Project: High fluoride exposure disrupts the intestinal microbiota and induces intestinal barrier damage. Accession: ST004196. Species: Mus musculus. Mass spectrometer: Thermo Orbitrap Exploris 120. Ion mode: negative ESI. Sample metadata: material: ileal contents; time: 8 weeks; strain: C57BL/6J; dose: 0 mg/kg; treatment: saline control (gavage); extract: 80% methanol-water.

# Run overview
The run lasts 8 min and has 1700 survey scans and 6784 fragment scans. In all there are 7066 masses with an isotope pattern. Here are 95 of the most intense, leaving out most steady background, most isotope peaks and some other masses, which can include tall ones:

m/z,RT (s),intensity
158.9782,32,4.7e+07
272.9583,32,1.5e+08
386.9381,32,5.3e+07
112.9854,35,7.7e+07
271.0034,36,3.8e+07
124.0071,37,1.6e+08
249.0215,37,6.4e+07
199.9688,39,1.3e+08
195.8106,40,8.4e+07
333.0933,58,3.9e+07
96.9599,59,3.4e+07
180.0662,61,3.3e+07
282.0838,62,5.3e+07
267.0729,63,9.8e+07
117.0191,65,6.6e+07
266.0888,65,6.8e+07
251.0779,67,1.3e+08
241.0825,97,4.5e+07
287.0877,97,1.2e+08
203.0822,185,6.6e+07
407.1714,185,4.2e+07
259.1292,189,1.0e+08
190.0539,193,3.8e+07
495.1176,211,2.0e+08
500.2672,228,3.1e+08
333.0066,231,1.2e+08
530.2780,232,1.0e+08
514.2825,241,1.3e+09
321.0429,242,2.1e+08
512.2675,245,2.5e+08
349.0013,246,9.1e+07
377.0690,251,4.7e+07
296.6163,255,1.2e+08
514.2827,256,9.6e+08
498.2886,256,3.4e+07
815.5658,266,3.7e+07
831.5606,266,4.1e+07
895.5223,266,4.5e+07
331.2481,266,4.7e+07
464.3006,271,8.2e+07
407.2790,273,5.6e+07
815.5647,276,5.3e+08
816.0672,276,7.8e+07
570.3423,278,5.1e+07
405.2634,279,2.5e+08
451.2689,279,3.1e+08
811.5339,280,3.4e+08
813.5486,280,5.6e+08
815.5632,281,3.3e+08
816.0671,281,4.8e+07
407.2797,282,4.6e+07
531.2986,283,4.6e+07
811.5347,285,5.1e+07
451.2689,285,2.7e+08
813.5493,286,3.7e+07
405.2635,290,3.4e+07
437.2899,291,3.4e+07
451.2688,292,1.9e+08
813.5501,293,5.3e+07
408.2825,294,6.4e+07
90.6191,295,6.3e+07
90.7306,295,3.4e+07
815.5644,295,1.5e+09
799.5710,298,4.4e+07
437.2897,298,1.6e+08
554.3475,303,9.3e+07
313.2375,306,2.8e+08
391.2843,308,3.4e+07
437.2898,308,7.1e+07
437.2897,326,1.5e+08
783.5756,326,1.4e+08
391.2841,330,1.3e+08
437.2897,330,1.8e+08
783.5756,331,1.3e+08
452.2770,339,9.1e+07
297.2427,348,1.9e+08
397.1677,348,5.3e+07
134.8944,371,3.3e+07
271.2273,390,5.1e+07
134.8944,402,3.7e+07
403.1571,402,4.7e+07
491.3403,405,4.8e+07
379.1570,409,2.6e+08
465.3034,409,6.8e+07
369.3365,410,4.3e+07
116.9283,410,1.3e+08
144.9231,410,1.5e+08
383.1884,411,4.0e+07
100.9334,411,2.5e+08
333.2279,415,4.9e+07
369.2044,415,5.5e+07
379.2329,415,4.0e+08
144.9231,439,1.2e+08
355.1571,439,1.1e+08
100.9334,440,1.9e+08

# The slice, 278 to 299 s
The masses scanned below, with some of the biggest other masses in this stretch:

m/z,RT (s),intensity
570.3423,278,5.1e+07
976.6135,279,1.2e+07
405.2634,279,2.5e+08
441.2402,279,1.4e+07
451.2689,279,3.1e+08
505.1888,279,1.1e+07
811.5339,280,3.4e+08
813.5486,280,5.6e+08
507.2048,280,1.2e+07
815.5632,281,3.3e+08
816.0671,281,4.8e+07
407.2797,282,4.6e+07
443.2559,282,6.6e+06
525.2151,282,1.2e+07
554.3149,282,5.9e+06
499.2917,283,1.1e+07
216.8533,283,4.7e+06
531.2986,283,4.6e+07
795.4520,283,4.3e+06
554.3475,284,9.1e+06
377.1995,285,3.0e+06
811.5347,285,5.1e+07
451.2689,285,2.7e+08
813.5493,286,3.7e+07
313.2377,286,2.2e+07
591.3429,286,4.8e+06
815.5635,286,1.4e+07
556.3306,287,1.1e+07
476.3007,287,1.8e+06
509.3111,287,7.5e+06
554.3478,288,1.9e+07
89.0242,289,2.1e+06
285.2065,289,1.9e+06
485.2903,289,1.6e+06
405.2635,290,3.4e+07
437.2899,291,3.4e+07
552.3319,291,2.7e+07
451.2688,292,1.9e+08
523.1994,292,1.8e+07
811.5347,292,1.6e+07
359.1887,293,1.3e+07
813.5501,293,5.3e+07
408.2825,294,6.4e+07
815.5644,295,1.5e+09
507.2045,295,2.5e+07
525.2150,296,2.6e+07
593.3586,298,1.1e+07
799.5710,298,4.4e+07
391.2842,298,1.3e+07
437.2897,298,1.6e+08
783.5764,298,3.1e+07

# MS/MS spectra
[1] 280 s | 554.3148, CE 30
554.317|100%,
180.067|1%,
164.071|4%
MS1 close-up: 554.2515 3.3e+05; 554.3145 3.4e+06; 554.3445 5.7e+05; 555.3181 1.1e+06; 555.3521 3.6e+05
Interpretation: Best ion formula, uncertain: C29H48NO7S-. This ion alone may not settle the call. (p = 0.83).
Peaks: m/z 554.317 precursor; m/z 180.067 C9H10NO3-; m/z 164.071 C9H10NO2-

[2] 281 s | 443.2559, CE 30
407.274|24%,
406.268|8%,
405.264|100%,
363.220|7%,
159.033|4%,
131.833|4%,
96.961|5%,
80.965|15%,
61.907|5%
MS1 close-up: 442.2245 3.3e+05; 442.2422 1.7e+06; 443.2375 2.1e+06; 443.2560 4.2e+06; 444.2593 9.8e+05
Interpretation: Ion formula C24H40ClO5-; adduct and structure open. This scan alone may not settle the call. Some main peaks are unassigned, so the spectrum may be mixed.

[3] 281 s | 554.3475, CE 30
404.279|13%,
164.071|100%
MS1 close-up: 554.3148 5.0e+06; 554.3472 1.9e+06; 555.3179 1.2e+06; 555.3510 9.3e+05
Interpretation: [M-H]- of C33H49NO6; probably Phe-CA, CC(CCC(=O)NC(Cc1ccccc1)C(=O)O)C1CCC2C3C(O)CC4CC(O)CCC4(C)C3CC(O)C12C or a near isomer. (p = 0.84) Likely class: Steroids and steroid derivatives. The spectrum may be mixed.
Peaks: m/z 404.279 C24H38NO4-; m/z 164.071 C9H10NO2-

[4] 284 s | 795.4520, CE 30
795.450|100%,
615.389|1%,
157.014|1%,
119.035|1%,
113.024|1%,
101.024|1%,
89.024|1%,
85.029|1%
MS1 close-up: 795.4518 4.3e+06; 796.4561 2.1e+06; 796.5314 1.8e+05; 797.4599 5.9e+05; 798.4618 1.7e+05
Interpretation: C42H67O14-; most likely C42H68O14 as [M-H]-. No structure assigned. (p = 0.99).
Peaks: m/z 795.450 precursor; m/z 615.389 C36H55O8-; m/z 157.014 C6H5O5-; m/z 119.035 C4H7O4-; m/z 113.024 C5H5O3-; m/z 101.024 C4H5O3-; m/z 89.024 C3H5O3-; m/z 85.029 C4H5O2-

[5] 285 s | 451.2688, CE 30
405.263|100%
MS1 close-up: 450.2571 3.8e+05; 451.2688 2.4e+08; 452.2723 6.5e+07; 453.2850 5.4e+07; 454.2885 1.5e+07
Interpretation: Ion formula C25H39O7-; adduct and structure open. (p = 1.00). Likely class: Steroids and steroid derivatives.
Peaks: m/z 405.263 C24H37O5- loss of CH2O2

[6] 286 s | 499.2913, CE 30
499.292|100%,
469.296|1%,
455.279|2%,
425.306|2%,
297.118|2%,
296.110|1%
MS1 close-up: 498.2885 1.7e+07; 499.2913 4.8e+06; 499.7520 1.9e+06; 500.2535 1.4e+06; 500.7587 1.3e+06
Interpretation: Best ion formula, uncertain: C26H43O9-. Possibly formed in the source.

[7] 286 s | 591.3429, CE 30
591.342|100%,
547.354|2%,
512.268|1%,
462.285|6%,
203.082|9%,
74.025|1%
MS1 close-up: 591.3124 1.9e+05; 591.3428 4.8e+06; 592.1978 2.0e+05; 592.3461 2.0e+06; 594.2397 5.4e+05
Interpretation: C35H47N2O6-; most likely C35H48N2O6 as [M-H]-. No structure assigned. (p = 0.99).
Peaks: m/z 591.342 precursor; m/z 547.354 C34H47N2O4- loss of CO2; m/z 462.285 C26H40NO6-; m/z 203.082 C11H11N2O2-; m/z 74.025 C2H4NO2-
Ranked candidates for C35H48N2O6 [M-H]-: CC(CCC(=O)NC(Cc1c[nH]c2ccccc12)C(=O)O)C1CCC2C3C(O)CC4CC(O)CCC4(C)C3CC(=O)C12C (in silico) 0.10; CC(CCC(=O)NC(Cc1c[nH]c2ccccc12)C(=O)O)C1CCC2C3C(=O)C(O)C4CC(O)CCC4(C)C3CCC12C (in silico) 0.03; not listed 0.87

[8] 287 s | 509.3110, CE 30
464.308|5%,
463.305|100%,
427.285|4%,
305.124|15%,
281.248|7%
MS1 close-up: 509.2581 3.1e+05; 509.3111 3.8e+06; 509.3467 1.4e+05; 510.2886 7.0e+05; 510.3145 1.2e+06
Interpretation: Ion formula C28H45O8-; adduct and structure open. (p = 0.99).
Peaks: m/z 463.305 C27H43O6- loss of CH2O2; m/z 427.285 C27H39O4-; m/z 305.124 C13H21O8-; m/z 281.248 C18H33O2-

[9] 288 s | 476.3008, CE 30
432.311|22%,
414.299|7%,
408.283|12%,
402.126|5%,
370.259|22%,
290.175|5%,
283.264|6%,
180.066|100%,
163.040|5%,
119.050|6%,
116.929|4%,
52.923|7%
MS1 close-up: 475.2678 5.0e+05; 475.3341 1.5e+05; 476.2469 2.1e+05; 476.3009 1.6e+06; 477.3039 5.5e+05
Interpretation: Formula candidates: C27H42NO6-, score 0.75. If right, neutral C27H43NO6, [M-H]-. Under C27H42NO6-: peaks explained: 432.311 C26H42NO4-, 370.259 C20H36NO5-, 290.175 C17H24NO3-, 283.264 C18H35O2-, 180.066 C9H10NO3-, 163.040 C9H7O3-, 119.050 C8H7O-. Neutral losses: CO2 to 432.311.

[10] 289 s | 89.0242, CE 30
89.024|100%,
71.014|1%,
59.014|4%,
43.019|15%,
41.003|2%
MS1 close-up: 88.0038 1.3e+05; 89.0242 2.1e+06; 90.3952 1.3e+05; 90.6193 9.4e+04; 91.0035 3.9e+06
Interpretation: Ion formula C3H5O3-; adduct and structure open. (p = 1.00).
Peaks: m/z 89.024 precursor; m/z 71.014 C3H3O2- loss of H2O; m/z 59.014 C2H3O2- loss of CH2O; m/z 43.019 C2H3O- loss of CH2O2; m/z 41.003 C2HO- loss of CH4O2

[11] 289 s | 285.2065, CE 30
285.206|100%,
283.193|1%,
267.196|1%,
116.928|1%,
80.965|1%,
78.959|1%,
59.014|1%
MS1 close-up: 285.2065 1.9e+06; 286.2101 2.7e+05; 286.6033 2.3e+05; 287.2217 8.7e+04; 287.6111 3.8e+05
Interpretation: C16H29O4-; most likely C16H30O4 as [M-H]-. No structure assigned.

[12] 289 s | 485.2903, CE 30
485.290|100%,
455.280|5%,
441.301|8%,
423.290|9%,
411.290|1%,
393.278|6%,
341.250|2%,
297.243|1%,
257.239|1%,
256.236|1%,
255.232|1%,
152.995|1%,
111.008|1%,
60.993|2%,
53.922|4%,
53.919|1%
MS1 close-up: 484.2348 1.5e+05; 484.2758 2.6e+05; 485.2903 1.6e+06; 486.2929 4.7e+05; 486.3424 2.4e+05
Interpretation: C29H41O6-; most likely C29H42O6 as [M-H]-. No structure assigned. (p = 0.96).
Peaks: m/z 485.290 precursor; m/z 455.280 C28H39O5- loss of CH2O; m/z 441.301 C28H41O4- loss of CO2; m/z 423.290 C28H39O3- loss of CH2O3; m/z 411.290 C27H39O3- loss of C2H2O3; m/z 393.278 C27H37O2- loss of C2H4O4; m/z 297.243 C18H33O3-; m/z 255.232 C16H31O2-; m/z 111.008 C5H3O3-; m/z 60.993 CHO3-

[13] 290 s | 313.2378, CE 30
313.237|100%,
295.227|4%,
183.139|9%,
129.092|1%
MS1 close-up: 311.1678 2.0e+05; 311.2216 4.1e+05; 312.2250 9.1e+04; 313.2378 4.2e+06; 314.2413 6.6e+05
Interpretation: Ion formula C18H33O4-; adduct and structure open. Possibly formed in the source. (p = 1.00).
Peaks: m/z 313.237 precursor; m/z 295.227 C18H31O3- loss of H2O; m/z 183.139 C11H19O2-; m/z 129.092 C7H13O2-

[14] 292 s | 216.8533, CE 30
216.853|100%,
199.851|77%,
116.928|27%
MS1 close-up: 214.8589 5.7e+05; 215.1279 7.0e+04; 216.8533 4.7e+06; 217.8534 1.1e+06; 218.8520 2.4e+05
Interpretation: Reads as inorganic or metal-containing ion. (p = 0.80)

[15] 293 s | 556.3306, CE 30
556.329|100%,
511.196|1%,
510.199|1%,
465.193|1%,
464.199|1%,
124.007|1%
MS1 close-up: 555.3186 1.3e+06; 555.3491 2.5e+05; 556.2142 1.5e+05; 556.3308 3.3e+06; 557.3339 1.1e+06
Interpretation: Best ion formula, uncertain: C29H50NO7S-. This ion alone may not settle the call.

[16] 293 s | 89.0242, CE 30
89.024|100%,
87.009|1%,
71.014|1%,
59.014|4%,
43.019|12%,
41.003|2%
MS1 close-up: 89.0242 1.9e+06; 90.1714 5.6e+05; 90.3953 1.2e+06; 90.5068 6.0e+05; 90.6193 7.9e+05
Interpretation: Ion formula C3H5O3-; adduct and structure open. (p = 1.00).
Peaks: m/z 89.024 precursor; m/z 71.014 C3H3O2- loss of H2O; m/z 59.014 C2H3O2- loss of CH2O; m/z 43.019 C2H3O- loss of CH2O2; m/z 41.003 C2HO- loss of CH4O2

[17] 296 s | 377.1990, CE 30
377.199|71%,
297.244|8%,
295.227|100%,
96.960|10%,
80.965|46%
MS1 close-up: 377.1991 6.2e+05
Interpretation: Ion formula C18H33O6S-; adduct and structure open. (p = 0.99).
Peaks: m/z 377.199 precursor; m/z 297.244 C18H33O3- loss of SO3; m/z 295.227 C18H31O3- loss of H2O3S; m/z 96.960 HO4S-; m/z 80.965 HO3S-

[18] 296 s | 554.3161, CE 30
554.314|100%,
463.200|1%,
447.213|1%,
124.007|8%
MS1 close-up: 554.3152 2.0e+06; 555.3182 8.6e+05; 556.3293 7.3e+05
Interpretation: C29H48NO7S-; most likely C29H49NO7S as [M-H]-. No structure assigned. (p = 0.81).
Peaks: m/z 554.314 precursor; m/z 124.007 C2H6NO3S-

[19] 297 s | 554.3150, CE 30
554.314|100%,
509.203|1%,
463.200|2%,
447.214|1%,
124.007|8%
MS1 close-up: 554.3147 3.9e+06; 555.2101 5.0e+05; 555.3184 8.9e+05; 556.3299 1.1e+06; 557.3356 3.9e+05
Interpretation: C29H48NO7S-; most likely C29H49NO7S as [M-H]-. No structure assigned. (p = 0.83).
Peaks: m/z 554.314 precursor; m/z 124.007 C2H6NO3S-

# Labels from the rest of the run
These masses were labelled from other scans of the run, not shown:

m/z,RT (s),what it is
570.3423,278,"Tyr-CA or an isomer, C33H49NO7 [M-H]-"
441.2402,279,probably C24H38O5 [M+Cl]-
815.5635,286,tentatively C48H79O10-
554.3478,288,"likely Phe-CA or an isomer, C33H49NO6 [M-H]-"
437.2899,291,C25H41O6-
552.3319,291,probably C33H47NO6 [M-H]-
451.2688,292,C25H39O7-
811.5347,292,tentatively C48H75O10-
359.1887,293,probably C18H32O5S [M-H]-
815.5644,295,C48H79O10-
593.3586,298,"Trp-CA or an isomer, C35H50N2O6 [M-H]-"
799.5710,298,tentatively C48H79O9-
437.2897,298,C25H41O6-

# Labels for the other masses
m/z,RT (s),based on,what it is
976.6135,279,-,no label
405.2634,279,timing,probably [M-H]- of the molecule that gives 441.2402 (C24H38O5)
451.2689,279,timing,probably [M+HCOO]- of the molecule that gives 441.2402 (C24H38O5)
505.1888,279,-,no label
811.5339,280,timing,probably [2M-H]- of the molecule that gives 441.2402 (C24H38O5)
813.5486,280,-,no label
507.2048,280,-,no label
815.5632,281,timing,probably [2M-H]- of the molecule that gives 443.2559 (C24H40O5)
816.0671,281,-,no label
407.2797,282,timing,probably [M-H]- of the molecule that gives 443.2559 (C24H40O5)
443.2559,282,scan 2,"probably C24H40ClO5- (the spectrum may be mixed), which with 407.2797 and 815.5632 fits [M+Cl]- of C24H40O5"
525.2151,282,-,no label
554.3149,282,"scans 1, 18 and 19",probably C29H49NO7S [M-H]-
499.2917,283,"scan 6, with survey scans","probably an isotope peak of 498.2884, and not the ion that its scan alone suggests"
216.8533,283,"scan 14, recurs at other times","probably an inorganic or metal-containing ion (perhaps background, or a peak's tail)"
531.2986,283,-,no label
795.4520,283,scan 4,probably C42H68O14 [M-H]-
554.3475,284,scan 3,"likely Phe-CA or an isomer, C33H49NO6 [M-H]- (the spectrum may be mixed)"
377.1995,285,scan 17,C18H33O6S-
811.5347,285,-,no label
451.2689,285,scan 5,C25H39O7-
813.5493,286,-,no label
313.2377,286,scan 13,C18H33O4-
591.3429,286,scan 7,probably C35H48N2O6 [M-H]-
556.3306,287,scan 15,tentatively C29H50NO7S-
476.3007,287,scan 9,no label
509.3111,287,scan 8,C28H45O8-
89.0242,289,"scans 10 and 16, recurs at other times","C3H5O3- (perhaps background, or a peak's tail)"
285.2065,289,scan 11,probably C16H30O4 [M-H]-
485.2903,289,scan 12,probably C29H42O6 [M-H]-
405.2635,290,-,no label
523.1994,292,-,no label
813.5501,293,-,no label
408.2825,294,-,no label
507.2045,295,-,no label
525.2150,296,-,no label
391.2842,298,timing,probably [M-H]- of the molecule that gives 437.2897 (C24H40O4)
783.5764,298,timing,probably [2M-H]- of the molecule that gives 437.2897 (C24H40O4)

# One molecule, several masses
- At 279 s, 4 masses probably come from one molecule, C24H38O5: 441.2402 [M+Cl]-, 405.2634 [M-H]-, 451.2689 [M+HCOO]- and 811.5339 [2M-H]-.
- At 282 s, 3 masses probably come from one molecule, C24H40O5: 443.2559 [M+Cl]-, 407.2797 [M-H]- and 815.5632 [2M-H]-.
- At 298 s, 3 masses probably come from one molecule, C24H40O4: 437.2897 [M+HCOO]-, 391.2842 [M-H]- and 783.5764 [2M-H]-.